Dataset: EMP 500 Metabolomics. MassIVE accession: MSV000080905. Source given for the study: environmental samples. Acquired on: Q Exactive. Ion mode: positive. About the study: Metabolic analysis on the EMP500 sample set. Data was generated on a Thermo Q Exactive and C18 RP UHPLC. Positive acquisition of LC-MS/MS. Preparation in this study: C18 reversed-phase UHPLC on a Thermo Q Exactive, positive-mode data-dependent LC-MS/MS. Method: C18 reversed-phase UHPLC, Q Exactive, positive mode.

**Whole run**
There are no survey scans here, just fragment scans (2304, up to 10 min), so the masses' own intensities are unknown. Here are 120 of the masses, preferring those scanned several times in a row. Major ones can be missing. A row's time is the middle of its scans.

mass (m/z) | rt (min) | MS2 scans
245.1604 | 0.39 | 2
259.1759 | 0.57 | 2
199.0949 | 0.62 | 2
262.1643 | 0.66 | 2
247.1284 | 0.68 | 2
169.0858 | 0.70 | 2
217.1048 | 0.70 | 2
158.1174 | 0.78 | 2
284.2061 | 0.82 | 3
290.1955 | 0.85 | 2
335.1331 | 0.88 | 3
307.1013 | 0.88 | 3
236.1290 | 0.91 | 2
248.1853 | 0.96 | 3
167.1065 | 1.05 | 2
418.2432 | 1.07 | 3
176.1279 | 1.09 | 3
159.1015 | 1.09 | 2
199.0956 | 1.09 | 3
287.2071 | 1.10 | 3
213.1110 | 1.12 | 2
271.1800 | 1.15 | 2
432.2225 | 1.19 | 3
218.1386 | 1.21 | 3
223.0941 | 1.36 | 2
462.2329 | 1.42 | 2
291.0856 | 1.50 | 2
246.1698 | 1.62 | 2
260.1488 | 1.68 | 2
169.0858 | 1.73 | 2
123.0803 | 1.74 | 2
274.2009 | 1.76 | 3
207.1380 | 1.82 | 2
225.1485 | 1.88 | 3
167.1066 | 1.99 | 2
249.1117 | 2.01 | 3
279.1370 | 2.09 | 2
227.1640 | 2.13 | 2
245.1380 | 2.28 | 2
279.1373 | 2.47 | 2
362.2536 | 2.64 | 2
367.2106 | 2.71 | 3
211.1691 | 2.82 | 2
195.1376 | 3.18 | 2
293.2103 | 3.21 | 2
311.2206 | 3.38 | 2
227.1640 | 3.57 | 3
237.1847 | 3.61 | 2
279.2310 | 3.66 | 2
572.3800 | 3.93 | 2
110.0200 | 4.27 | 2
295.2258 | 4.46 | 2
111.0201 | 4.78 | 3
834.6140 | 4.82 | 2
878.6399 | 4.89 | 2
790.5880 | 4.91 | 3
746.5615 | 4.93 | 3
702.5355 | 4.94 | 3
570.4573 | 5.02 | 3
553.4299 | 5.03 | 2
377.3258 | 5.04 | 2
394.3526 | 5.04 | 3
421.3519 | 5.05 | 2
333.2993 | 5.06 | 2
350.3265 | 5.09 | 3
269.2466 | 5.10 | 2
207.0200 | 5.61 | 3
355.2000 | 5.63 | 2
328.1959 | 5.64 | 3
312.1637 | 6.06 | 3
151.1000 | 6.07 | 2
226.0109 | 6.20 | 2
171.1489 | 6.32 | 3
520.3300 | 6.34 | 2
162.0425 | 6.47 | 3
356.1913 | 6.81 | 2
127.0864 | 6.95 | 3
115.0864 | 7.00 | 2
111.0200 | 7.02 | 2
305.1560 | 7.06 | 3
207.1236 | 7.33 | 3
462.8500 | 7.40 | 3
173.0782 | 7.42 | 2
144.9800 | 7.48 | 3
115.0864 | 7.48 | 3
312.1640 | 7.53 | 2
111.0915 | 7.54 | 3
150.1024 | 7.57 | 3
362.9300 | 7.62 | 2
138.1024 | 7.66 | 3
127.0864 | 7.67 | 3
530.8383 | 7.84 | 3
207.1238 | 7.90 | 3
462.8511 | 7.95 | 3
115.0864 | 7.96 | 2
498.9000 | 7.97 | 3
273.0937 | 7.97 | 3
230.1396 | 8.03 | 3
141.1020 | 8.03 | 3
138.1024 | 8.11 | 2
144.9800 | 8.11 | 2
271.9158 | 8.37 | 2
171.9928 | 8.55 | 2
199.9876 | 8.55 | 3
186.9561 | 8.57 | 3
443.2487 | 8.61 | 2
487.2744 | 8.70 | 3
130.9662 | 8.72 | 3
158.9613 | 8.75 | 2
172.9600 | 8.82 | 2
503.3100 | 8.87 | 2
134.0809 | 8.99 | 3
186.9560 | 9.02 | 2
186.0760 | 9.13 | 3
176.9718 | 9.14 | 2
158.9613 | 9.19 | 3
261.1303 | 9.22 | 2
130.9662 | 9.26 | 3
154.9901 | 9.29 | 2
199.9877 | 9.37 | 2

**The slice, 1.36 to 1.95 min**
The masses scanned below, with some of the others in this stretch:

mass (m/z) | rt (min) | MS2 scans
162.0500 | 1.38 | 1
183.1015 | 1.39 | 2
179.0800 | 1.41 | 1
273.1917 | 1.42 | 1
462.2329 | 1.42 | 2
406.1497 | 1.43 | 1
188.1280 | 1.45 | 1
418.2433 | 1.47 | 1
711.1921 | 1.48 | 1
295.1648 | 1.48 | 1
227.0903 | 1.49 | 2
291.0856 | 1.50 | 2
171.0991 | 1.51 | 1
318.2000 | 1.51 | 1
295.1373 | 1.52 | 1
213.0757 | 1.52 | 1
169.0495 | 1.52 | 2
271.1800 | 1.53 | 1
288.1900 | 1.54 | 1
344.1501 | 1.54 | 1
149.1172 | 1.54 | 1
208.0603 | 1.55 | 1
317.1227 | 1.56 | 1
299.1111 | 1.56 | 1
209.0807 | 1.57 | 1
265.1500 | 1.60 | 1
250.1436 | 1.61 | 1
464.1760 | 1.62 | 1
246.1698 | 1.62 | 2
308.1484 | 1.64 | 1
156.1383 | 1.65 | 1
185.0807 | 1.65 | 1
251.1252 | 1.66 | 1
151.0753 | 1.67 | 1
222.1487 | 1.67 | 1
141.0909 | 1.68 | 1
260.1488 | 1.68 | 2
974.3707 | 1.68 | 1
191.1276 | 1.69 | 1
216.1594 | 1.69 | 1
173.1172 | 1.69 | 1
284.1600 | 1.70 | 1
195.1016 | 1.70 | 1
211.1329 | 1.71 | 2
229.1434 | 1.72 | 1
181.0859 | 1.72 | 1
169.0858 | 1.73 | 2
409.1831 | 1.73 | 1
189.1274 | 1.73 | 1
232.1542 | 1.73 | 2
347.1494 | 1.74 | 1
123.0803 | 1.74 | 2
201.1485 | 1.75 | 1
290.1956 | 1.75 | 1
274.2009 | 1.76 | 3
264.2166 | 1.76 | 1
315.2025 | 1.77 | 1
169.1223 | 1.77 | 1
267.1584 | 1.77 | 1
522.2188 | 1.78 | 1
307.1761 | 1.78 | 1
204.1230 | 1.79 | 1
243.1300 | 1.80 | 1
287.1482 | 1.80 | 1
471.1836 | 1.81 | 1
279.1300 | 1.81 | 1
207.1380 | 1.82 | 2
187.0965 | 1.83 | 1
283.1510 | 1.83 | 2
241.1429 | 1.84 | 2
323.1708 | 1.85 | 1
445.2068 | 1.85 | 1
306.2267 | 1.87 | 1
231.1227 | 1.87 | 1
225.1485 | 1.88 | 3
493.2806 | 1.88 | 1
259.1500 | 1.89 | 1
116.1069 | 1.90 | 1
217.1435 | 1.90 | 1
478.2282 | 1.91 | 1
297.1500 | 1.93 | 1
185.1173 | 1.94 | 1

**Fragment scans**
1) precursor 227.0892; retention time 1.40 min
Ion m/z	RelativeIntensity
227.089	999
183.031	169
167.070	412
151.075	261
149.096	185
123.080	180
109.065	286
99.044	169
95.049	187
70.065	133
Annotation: Small ions: 99.044 C5H7O2+, 70.065 C4H8N+. Possible markers: 70.065 (proline immonium). No formula scored well. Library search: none.

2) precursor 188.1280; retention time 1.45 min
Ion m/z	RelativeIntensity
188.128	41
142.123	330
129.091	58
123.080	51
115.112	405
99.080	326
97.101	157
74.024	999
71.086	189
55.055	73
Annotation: Likely 2-amino-4-oxononanoic acid, CCCCCC(=O)CC(N)C(=O)O (C9H17NO3, [M+H]+). Class: Carboxylic acids and derivatives.
Chance of each structure for C9H17NO3 [M+H]+:
- 2-amino-4-oxononanoic acid, CCCCCC(=O)CC(N)C(=O)O (0.70)
- something else (0.30)
Peak assignments:
- 55.055 C4H7+
- 71.086 C5H11+
- 74.024 C2H4NO2+
- 97.101 C7H13+ (loss of C2H5NO3)
- 99.080 C6H11O+ (loss of C3H7NO2)
- 115.112 C7H15O+ (loss of C2H3NO2)
- 123.080 C8H11O+
- 129.091 C7H13O2+ (loss of C2H5NO)
- 142.123 C8H16NO+ (loss of CH2O2)
- 188.128 C9H18NO3+ (precursor)

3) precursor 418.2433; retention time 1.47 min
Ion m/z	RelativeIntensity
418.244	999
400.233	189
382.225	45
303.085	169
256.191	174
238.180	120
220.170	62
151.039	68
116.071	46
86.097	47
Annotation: Likely formula C10H16O4 ([2M+NH4]+, ion C20H36NO8+). This ion alone may not settle the call.
Peak assignments:
- 86.097 C5H12N+
- 116.071 C5H10NO2+
- 151.039 C8H7O3+
- 220.170 C14H22NO+
- 238.180 C14H24NO2+
- 256.191 C14H26NO3+
- 400.233 C20H34NO7+ (loss of H2O)
- 418.244 C20H36NO8+ (precursor)

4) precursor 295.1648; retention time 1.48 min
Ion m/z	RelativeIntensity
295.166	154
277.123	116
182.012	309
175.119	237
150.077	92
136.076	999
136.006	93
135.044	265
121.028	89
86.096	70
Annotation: Likely H-Tyr-Leu-OH, CC(C)CC(NC(=O)C(N)Cc1ccc(O)cc1)C(=O)O or a close isomer (C15H22N2O4, [M+H]+).
Peak assignments:
- 86.096 C5H12N+
- 121.028 C7H5O2+
- 135.044 C8H7O2+
- 136.076 C8H10NO+
- 295.166 C15H23N2O4+ (precursor)

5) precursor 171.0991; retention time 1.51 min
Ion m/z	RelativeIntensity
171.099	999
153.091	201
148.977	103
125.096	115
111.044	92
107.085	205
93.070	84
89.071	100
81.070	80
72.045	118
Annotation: The ion is C7H16NaO3+. This ion alone may not settle the call.

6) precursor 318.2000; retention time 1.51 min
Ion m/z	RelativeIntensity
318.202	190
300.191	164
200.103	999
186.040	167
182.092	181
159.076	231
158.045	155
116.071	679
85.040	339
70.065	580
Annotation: Best ion formula, uncertain: C14H28N3O5+.
Peak assignments:
- 70.065 C4H8N+
- 85.040 C3H5N2O+
- 116.071 C5H10NO2+
- 158.045 C6H8NO4+
- 159.076 C6H11N2O3+
- 200.103 C8H14N3O3+
- 300.191 C14H26N3O4+ (loss of H2O)
- 318.202 C14H28N3O5+ (precursor)

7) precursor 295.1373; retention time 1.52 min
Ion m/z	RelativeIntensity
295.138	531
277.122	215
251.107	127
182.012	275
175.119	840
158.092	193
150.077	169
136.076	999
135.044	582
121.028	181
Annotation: Small ions: 136.076 C8H10NO+. Possible markers: 136.076 (tyrosine immonium). No formula scored well. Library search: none.

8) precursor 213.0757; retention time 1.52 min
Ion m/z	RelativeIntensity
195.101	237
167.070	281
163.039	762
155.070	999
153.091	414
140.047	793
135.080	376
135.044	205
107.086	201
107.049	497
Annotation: [M+H]+ of C10H12O5; best candidate, uncertain: Danielone, COc1cc(C(=O)CO)cc(OC)c1O.
Chance of each structure for C10H12O5 [M+H]+:
- Danielone, COc1cc(C(=O)CO)cc(OC)c1O (0.64)
- something else (0.36)
Peak assignments:
- 107.049 C7H7O+
- 107.086 C8H11+
- 135.044 C8H7O2+ (loss of C2H6O3)
- 135.080 C9H11O+ (loss of CH2O4)
- 140.047 C7H8O3+•
- 155.070 C8H11O3+ (loss of C2H2O2)
- 163.039 C9H7O3+
- 167.070 C9H11O3+ (loss of CH2O2)

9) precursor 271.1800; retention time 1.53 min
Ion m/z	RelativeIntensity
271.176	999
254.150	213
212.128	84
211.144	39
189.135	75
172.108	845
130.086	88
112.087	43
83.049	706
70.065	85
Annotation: Small ions: 83.049 C5H7O+, 70.065 C4H8N+. No formula scored well. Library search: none.

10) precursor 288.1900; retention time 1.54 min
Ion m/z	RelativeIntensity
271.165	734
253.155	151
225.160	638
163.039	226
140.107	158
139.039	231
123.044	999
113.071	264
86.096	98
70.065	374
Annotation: Likely formula C13H25N3O4 ([M+H]+, ion C13H26N3O4+). Class: Carboxylic acids and derivatives.
Chance of each structure for C13H25N3O4 [M+H]+:
- Citrulline-C7:0, CCCCCCC(=O)NC(CCCNC(N)=O)C(=O)O (in silico) (0.10)
- something else (0.90)
Peak assignments:
- 70.065 C4H8N+
- 86.096 C5H12N+
- 113.071 C5H9N2O+
- 123.044 C7H7O2+
- 139.039 C7H7O3+
- 140.107 C8H14NO+
- 225.160 C12H21N2O2+ (loss of CH5NO2)
- 253.155 C13H21N2O3+ (loss of H2O + NH3)
- 271.165 C13H23N2O4+ (loss of NH3)

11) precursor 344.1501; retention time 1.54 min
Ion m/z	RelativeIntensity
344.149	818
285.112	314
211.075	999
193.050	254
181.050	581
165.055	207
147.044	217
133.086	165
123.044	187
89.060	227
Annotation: Likely formula C19H18O5 ([M+NH4]+, ion C19H22NO5+).
Peak assignments:
- 123.044 C7H7O2+
- 147.044 C9H7O2+
- 165.055 C9H9O3+
- 181.050 C9H9O4+
- 193.050 C10H9O4+
- 211.075 C14H11O2+
- 285.112 C17H17O4+ (loss of C2H5NO)
- 344.149 C19H22NO5+ (precursor)

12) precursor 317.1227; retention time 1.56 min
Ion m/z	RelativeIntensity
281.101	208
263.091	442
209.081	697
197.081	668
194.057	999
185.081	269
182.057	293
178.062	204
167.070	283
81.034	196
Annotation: Mass differences fit 2 H2O to 281.101, 3 H2O to 263.091, C5H8O4 to 185.081. Small ions: 81.034 C5H5O+. No formula scored well. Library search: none.

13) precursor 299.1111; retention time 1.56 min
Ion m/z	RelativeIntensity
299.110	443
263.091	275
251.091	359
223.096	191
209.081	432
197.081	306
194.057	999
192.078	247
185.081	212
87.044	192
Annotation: Mass differences fit 2 H2O to 263.091. Small ions: 87.044 C4H7O2+. No formula scored well. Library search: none.

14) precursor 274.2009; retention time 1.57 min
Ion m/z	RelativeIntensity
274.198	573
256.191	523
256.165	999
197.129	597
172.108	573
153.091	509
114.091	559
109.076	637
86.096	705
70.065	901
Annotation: Best ion formula, uncertain: C14H28NO4+.
Peak assignments:
- 70.065 C4H8N+
- 86.096 C5H12N+
- 114.091 C6H12NO+
- 256.191 C14H26NO3+ (loss of H2O)
- 274.198 C14H28NO4+ (precursor)

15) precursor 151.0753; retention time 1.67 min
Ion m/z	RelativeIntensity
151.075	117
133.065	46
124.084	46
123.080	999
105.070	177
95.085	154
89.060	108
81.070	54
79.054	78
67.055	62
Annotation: The ion is C9H11O2+.
Peak assignments:
- 67.055 C5H7+ (loss of C4H4O2)
- 79.054 C6H7+ (loss of C3H4O2)
- 81.070 C6H9+ (loss of C3H2O2)
- 95.085 C7H11+ (loss of C2O2)
- 105.070 C8H9+ (loss of CH2O2)
- 123.080 C8H11O+ (loss of CO)
- 133.065 C9H9O+ (loss of H2O)
- 151.075 C9H11O2+ (precursor)

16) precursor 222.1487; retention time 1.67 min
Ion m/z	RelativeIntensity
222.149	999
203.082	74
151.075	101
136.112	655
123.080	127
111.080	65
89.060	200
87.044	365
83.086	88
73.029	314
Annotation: The ion is C13H20NO2+.
Peak assignments:
- 73.029 C3H5O2+
- 83.086 C6H11+
- 87.044 C4H7O2+
- 111.080 C7H11O+
- 123.080 C8H11O+ (loss of C5H9NO)
- 136.112 C9H14N+ (loss of C4H6O2)
- 151.075 C9H11O2+ (loss of C4H9N)
- 222.149 C13H20NO2+ (precursor)

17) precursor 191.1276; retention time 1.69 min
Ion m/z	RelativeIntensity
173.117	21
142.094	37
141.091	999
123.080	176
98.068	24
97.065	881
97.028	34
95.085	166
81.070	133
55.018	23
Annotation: Likely formula C9H18O4 ([M+H]+, ion C9H19O4+).
Chance of each structure for C9H18O4 [M+H]+:
- 2-(methoxymethyl)-4,6-dimethyloxane-3,5-diol, COCC1OC(C)C(O)C(C)C1O (0.04)
- methyl (6S)-6,8-dihydroxyoctanoate, COC(=O)CCCCC(O)CCO (0.04)
- 2-(methoxymethyl)-5,6-dimethyloxane-3,4-diol, COCC1OC(C)C(C)C(O)C1O (0.04)
- something else (0.88)
Peak assignments:
- 81.070 C6H9+
- 95.085 C7H11+
- 97.065 C6H9O+
- 123.080 C8H11O+
- 141.091 C8H13O2+

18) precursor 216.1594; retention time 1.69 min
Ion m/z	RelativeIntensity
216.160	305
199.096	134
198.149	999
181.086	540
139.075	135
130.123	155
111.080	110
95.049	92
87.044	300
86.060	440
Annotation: Likely formula C11H21NO3 ([M+H]+, ion C11H22NO3+).
Peak assignments:
- 86.060 C4H8NO+
- 87.044 C4H7O2+
- 95.049 C6H7O+
- 111.080 C7H11O+
- 130.123 C7H16NO+ (loss of C4H6O2)
- 139.075 C8H11O2+
- 198.149 C11H20NO2+ (loss of H2O)
- 216.160 C11H22NO3+ (precursor)

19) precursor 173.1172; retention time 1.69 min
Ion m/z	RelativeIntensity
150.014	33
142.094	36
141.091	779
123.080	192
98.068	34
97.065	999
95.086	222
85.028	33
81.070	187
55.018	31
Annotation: Appears at about the same time as scan 17, and together they fit one molecule, C9H18O4, as [M+H]+ there and [M+H-H2O]+ here. The ion is then C9H17O3+.
Peak assignments:
- 81.070 C6H9+ (loss of C3H8O3)
- 95.086 C7H11+ (loss of C2H6O3)
- 97.065 C6H9O+ (loss of C3H8O2)
- 123.080 C8H11O+
- 141.091 C8H13O2+ (loss of CH4O)

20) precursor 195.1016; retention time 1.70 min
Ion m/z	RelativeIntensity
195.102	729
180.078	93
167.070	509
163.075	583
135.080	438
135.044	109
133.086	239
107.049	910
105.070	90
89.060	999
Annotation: The ion is C11H15O3+.
Peak assignments:
- 105.070 C8H9+ (loss of C3H6O3)
- 107.049 C7H7O+ (loss of C4H8O2)
- 135.044 C8H7O2+ (loss of C3H8O)
- 135.080 C9H11O+ (loss of C2H4O2)
- 163.075 C10H11O2+ (loss of CH4O)
- 167.070 C9H11O3+ (loss of C2H4)
- 195.102 C11H15O3+ (precursor)

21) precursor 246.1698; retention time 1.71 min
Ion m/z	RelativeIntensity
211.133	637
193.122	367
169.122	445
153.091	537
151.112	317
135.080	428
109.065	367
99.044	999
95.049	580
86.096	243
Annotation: The ion is C12H24NO4+.
Peak assignments:
- 95.049 C6H7O+
- 99.044 C5H7O2+
- 109.065 C7H9O+
- 135.080 C9H11O+
- 151.112 C10H15O+
- 153.091 C9H13O2+
- 169.122 C10H17O2+ (loss of C2H7NO2)
- 193.122 C12H17O2+ (loss of 2 H2O + NH3)
- 211.133 C12H19O3+ (loss of H2O + NH3)

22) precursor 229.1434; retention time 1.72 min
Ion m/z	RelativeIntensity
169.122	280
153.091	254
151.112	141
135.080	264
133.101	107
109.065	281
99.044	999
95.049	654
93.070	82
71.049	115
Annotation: Likely formula C12H20O4 ([M+H]+, ion C12H21O4+).
Peak assignments:
- 71.049 C4H7O+
- 93.070 C7H9+
- 95.049 C6H7O+
- 99.044 C5H7O2+
- 109.065 C7H9O+
- 133.101 C10H13+
- 135.080 C9H11O+
- 151.112 C10H15O+ (loss of C2H6O3)
- 153.091 C9H13O2+ (loss of C3H8O2)
- 169.122 C10H17O2+ (loss of C2H4O2)

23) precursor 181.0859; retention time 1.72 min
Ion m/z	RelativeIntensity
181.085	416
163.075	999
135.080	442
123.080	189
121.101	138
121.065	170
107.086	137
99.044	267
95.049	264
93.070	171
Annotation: The ion is C10H13O3+.
Peak assignments:
- 93.070 C7H9+ (loss of C3H4O3)
- 95.049 C6H7O+ (loss of C4H6O2)
- 99.044 C5H7O2+ (loss of C5H6O)
- 107.086 C8H11+ (loss of C2H2O3)
- 121.065 C8H9O+ (loss of C2H4O2)
- 123.080 C8H11O+ (loss of C2H2O2)
- 135.080 C9H11O+ (loss of CH2O2)
- 163.075 C10H11O2+ (loss of H2O)
- 181.085 C10H13O3+ (precursor)

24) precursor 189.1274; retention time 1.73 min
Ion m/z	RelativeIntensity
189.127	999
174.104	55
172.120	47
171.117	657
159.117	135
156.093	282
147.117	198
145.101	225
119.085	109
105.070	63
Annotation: The ion is C13H17O+.
Peak assignments:
- 105.070 C8H9+ (loss of C5H8O)
- 119.085 C9H11+ (loss of C4H6O)
- 145.101 C11H13+ (loss of C2H4O)
- 147.117 C11H15+ (loss of C2H2O)
- 156.093 C12H12+•
- 159.117 C12H15+ (loss of CH2O)
- 171.117 C13H15+ (loss of H2O)
- 189.127 C13H17O+ (precursor)

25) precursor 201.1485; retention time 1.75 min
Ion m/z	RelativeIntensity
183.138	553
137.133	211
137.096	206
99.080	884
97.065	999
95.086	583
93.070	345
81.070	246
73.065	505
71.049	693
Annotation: The ion is C11H21O3+.
Peak assignments:
- 71.049 C4H7O+
- 73.065 C4H9O+
- 81.070 C6H9+
- 93.070 C7H9+
- 95.086 C7H11+
- 97.065 C6H9O+
- 99.080 C6H11O+
- 137.096 C9H13O+
- 137.133 C10H17+ (loss of CH2O2 + H2O)
- 183.138 C11H19O2+ (loss of H2O)

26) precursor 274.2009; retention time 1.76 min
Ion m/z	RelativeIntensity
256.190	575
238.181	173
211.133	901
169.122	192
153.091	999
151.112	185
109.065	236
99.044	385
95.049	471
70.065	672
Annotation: Best ion formula, uncertain: C14H28NO4+.
Peak assignments:
- 70.065 C4H8N+
- 95.049 C6H7O+
- 99.044 C5H7O2+
- 109.065 C7H9O+
- 169.122 C10H17O2+
- 211.133 C12H19O3+
- 238.181 C14H24NO2+ (loss of 2 H2O)
- 256.190 C14H26NO3+ (loss of H2O)

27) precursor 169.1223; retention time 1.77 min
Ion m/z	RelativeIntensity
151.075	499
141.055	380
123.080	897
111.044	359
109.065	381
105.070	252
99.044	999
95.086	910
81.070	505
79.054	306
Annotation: The ion is C10H17O2+.
Peak assignments:
- 79.054 C6H7+ (loss of C4H10O2)
- 81.070 C6H9+ (loss of C4H8O2)
- 95.086 C7H11+ (loss of C3H6O2)
- 99.044 C5H7O2+ (loss of C5H10)
- 105.070 C8H9+
- 109.065 C7H9O+ (loss of C3H8O)
- 111.044 C6H7O2+ (loss of C4H10)
- 123.080 C8H11O+ (loss of C2H6O)

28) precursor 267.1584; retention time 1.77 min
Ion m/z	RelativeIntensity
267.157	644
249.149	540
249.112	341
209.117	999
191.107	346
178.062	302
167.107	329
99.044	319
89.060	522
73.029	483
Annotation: Best ion formula, uncertain: C15H23O4+. This scan alone may not settle the call.
Peak assignments:
- 73.029 C3H5O2+
- 99.044 C5H7O2+
- 167.107 C10H15O2+
- 178.062 C10H10O3+•
- 191.107 C12H15O2+ (loss of C3H8O2)
- 209.117 C12H17O3+ (loss of C3H6O)
- 249.149 C15H21O3+ (loss of H2O)
- 267.157 C15H23O4+ (precursor)

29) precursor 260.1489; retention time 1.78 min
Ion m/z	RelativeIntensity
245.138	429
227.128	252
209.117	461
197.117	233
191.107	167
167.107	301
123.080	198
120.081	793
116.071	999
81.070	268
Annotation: Best ion formula, uncertain: C12H22NO5+. Class: Carboxylic acids and derivatives.
Peak assignments:
- 81.070 C6H9+
- 116.071 C5H10NO2+
- 120.081 C8H10N+
- 123.080 C8H11O+
- 167.107 C10H15O2+ (loss of C2H7NO3)
- 197.117 C11H17O3+ (loss of CH5NO2)

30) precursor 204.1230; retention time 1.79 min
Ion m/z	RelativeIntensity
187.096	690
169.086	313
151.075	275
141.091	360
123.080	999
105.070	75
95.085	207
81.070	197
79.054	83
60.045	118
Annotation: The ion is C9H18NO4+.
Peak assignments:
- 79.054 C6H7+
- 81.070 C6H9+
- 95.085 C7H11+
- 105.070 C8H9+
- 123.080 C8H11O+
- 141.091 C8H13O2+ (loss of CH5NO2)
- 151.075 C9H11O2+ (loss of 2 H2O + NH3)
- 169.086 C9H13O3+ (loss of H2O + NH3)
- 187.096 C9H15O4+ (loss of NH3)

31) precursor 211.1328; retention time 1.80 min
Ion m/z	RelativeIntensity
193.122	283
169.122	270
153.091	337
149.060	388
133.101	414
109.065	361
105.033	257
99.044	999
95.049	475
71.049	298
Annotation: Comes out with scan 22, and the two masses fit one molecule, C12H20O4, as [M+H]+ there and [M+H-H2O]+ here. The ion is then C12H19O3+.
Peak assignments:
- 71.049 C4H7O+
- 95.049 C6H7O+
- 99.044 C5H7O2+
- 105.033 C7H5O+
- 109.065 C7H9O+
- 133.101 C10H13+ (loss of C2H6O3)
- 149.060 C9H9O2+
- 153.091 C9H13O2+ (loss of C3H6O)
- 169.122 C10H17O2+ (loss of C2H2O)
- 193.122 C12H17O2+ (loss of H2O)

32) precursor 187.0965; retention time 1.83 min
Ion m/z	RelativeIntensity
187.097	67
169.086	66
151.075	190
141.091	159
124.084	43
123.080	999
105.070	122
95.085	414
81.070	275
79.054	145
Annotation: The ion is C9H15O4+.
Peak assignments:
- 79.054 C6H7+
- 81.070 C6H9+
- 95.085 C7H11+ (loss of C2H4O4)
- 105.070 C8H9+
- 123.080 C8H11O+ (loss of CH2O2 + H2O)
- 141.091 C8H13O2+ (loss of CH2O2)
- 151.075 C9H11O2+ (loss of 2 H2O)
- 169.086 C9H13O3+ (loss of H2O)
- 187.097 C9H15O4+ (precursor)

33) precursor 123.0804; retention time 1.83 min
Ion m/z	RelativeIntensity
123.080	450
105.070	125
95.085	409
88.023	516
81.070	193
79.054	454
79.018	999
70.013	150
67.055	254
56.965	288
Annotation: Likely formula C8H10O ([M+H]+, ion C8H11O+).
Peak assignments:
- 67.055 C5H7+ (loss of C3H4O)
- 79.018 C5H3O+ (loss of C3H8)
- 79.054 C6H7+ (loss of C2H4O)
- 81.070 C6H9+ (loss of C2H2O)
- 95.085 C7H11+ (loss of CO)
- 105.070 C8H9+ (loss of H2O)
- 123.080 C8H11O+ (precursor)

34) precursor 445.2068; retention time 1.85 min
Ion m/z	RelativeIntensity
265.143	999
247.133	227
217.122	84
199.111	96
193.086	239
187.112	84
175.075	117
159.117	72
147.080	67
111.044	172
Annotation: C21H32O10, [M+H]+, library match (level 2). SMILES CC(C=CC1(O)C2(C)COC1(C)CC(OC1OC(CO)C(O)C(O)C1O)C2)=CC(=O)O Stereochemistry is not determined. Class: Prenol lipids.
Peak assignments:
- 111.044 C6H7O2+
- 147.080 C10H11O+
- 159.117 C12H15+
- 175.075 C11H11O2+
- 187.112 C13H15O+
- 193.086 C11H13O3+
- 199.111 C14H15O+
- 217.122 C14H17O2+
- 247.133 C15H19O3+
- 265.143 C15H21O4+

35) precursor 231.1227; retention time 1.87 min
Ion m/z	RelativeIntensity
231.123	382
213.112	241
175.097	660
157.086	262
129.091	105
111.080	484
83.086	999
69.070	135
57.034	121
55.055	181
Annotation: Likely formula C11H18O5 ([M+H]+, ion C11H19O5+).
Chance of each structure for C11H18O5 [M+H]+:
- 8-(oxiran-2-ylmethoxy)-8-oxooctanoic acid, O=C(O)CCCCCCC(=O)OCC1CO1 (0.28)
- something else (0.72)
Peak assignments:
- 55.055 C4H7+
- 57.034 C3H5O+
- 69.070 C5H9+
- 83.086 C6H11+
- 111.080 C7H11O+
- 129.091 C7H13O2+
- 157.086 C8H13O3+ (loss of C3H6O2)
- 175.097 C8H15O4+ (loss of C3H4O)
- 213.112 C11H17O4+ (loss of H2O)
- 231.123 C11H19O5+ (precursor)

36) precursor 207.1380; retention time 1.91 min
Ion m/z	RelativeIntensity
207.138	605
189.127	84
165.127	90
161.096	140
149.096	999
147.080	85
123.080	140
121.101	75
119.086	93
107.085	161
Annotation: The ion is C13H19O2+.
Peak assignments:
- 107.085 C8H11+
- 119.086 C9H11+ (loss of C4H8O2)
- 121.101 C9H13+ (loss of C4H6O2)
- 123.080 C8H11O+ (loss of C5H8O)
- 147.080 C10H11O+ (loss of C3H8O)
- 149.096 C10H13O+ (loss of C3H6O)
- 161.096 C11H13O+ (loss of C2H6O)
- 165.127 C11H17O+ (loss of C2H2O)
- 189.127 C13H17O+ (loss of H2O)
- 207.138 C13H19O2+ (precursor)

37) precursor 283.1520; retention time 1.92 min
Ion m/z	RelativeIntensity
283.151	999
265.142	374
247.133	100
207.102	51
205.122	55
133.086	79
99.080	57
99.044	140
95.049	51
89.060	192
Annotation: Mass differences fit H2O to 265.142. Small ions: 133.086 C6H13O3+, 99.080 C6H11O+, 99.044 C5H7O2+, 95.049 C6H7O+, 89.060 C4H9O2+. Possible markers: 133.086 (polyethylene glycol unit), 89.060 (polyethylene glycol unit). No formula scored well. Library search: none.

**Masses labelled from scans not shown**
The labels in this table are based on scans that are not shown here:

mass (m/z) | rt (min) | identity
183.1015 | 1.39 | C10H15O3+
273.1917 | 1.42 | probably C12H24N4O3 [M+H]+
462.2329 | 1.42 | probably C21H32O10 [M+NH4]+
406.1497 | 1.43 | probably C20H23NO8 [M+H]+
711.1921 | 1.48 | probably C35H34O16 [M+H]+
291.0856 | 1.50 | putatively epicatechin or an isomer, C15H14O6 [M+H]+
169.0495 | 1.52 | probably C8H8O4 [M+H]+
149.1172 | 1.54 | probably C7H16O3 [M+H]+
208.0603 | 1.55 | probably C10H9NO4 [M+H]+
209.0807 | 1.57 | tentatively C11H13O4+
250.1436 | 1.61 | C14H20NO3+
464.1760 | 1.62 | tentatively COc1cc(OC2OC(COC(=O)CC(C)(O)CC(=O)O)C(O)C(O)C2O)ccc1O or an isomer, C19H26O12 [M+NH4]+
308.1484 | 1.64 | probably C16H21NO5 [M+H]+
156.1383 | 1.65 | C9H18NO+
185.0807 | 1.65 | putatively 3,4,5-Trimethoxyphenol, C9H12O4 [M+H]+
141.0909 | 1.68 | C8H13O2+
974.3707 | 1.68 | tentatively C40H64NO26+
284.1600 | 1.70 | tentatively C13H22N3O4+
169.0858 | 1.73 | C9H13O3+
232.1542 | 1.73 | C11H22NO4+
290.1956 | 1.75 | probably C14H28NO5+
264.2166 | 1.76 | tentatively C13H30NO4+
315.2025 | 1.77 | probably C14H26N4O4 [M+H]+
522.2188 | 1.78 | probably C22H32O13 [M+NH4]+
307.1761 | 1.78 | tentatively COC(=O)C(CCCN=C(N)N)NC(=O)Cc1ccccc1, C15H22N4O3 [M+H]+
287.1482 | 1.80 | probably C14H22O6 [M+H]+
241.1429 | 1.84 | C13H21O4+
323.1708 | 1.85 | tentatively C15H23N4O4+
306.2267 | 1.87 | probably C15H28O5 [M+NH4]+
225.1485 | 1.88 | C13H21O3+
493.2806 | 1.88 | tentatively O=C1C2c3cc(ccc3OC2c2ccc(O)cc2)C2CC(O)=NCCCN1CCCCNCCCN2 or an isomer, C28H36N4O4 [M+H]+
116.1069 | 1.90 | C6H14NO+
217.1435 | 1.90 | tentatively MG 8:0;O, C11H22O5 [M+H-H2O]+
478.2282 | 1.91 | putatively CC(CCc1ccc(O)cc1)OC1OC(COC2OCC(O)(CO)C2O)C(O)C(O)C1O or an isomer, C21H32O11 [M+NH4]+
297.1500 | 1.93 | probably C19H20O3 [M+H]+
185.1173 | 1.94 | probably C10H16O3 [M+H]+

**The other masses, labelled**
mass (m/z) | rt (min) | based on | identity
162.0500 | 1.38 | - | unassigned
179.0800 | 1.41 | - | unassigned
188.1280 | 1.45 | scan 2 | likely 2-amino-4-oxononanoic acid, C9H17NO3 [M+H]+
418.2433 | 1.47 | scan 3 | probably C10H16O4 [2M+NH4]+
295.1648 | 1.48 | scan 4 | likely H-Tyr-Leu-OH or an isomer, C15H22N2O4 [M+H]+
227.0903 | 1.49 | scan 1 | unassigned
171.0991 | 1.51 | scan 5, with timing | probably [M+Na]+ of the molecule that gives 149.1172 (C7H16O3)
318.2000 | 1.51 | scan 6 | tentatively C14H28N3O5+
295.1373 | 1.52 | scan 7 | unassigned
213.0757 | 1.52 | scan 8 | tentatively Danielone, C10H12O5 [M+H]+
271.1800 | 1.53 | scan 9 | unassigned
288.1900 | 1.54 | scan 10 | probably C13H25N3O4 [M+H]+
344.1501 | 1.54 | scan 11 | probably C19H18O5 [M+NH4]+
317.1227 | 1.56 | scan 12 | unassigned
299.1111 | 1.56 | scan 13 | unassigned
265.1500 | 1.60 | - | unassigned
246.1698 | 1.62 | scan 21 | C12H24NO4+
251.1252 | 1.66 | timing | probably [M+Na]+ of the molecule that gives 229.1434 (C12H20O4)
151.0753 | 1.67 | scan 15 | C9H11O2+
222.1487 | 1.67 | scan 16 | C13H20NO2+
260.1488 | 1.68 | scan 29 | tentatively C12H22NO5+
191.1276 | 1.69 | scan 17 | probably C9H18O4 [M+H]+
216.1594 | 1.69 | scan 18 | probably C11H21NO3 [M+H]+
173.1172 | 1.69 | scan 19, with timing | probably [M+H-H2O]+ of the molecule that gives 191.1276 (C9H18O4)
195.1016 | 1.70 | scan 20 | C11H15O3+
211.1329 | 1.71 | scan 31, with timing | probably [M+H-H2O]+ of the molecule that gives 229.1434 (C12H20O4)
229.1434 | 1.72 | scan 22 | probably C12H20O4 [M+H]+
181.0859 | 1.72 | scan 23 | C10H13O3+
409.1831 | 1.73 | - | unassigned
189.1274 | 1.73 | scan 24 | C13H17O+
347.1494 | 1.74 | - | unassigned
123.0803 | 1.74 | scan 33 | probably C8H10O [M+H]+
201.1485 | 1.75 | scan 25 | C11H21O3+
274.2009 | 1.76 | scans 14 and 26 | tentatively C14H28NO4+
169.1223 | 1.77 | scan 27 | C10H17O2+
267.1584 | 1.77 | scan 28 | tentatively C15H23O4+
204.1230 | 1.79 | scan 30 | C9H18NO4+
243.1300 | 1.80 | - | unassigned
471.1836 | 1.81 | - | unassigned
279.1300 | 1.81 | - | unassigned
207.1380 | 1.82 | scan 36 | C13H19O2+
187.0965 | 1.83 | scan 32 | C9H15O4+
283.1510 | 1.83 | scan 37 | unassigned
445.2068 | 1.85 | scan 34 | putatively CC(C=CC1(O)C2(C)COC1(C)CC(OC1OC(CO)C(O)C(O)C1O)C2)=CC(=O)O or an isomer, C21H32O10 [M+H]+
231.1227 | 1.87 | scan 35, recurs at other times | probably C11H18O5 [M+H]+ (perhaps background, or a peak's tail)
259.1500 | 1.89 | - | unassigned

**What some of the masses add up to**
- At 1.54 min, 2 masses probably come from one molecule, C7H16O3: 149.1172 [M+H]+ and 171.0991 [M+Na]+.
- At 1.69 min, 2 masses probably come from one molecule, C9H18O4: 191.1276 [M+H]+ and 173.1172 [M+H-H2O]+.
- At 1.72 min, 3 masses probably come from one molecule, C12H20O4: 229.1434 [M+H]+, 251.1252 [M+Na]+ and 211.1329 [M+H-H2O]+.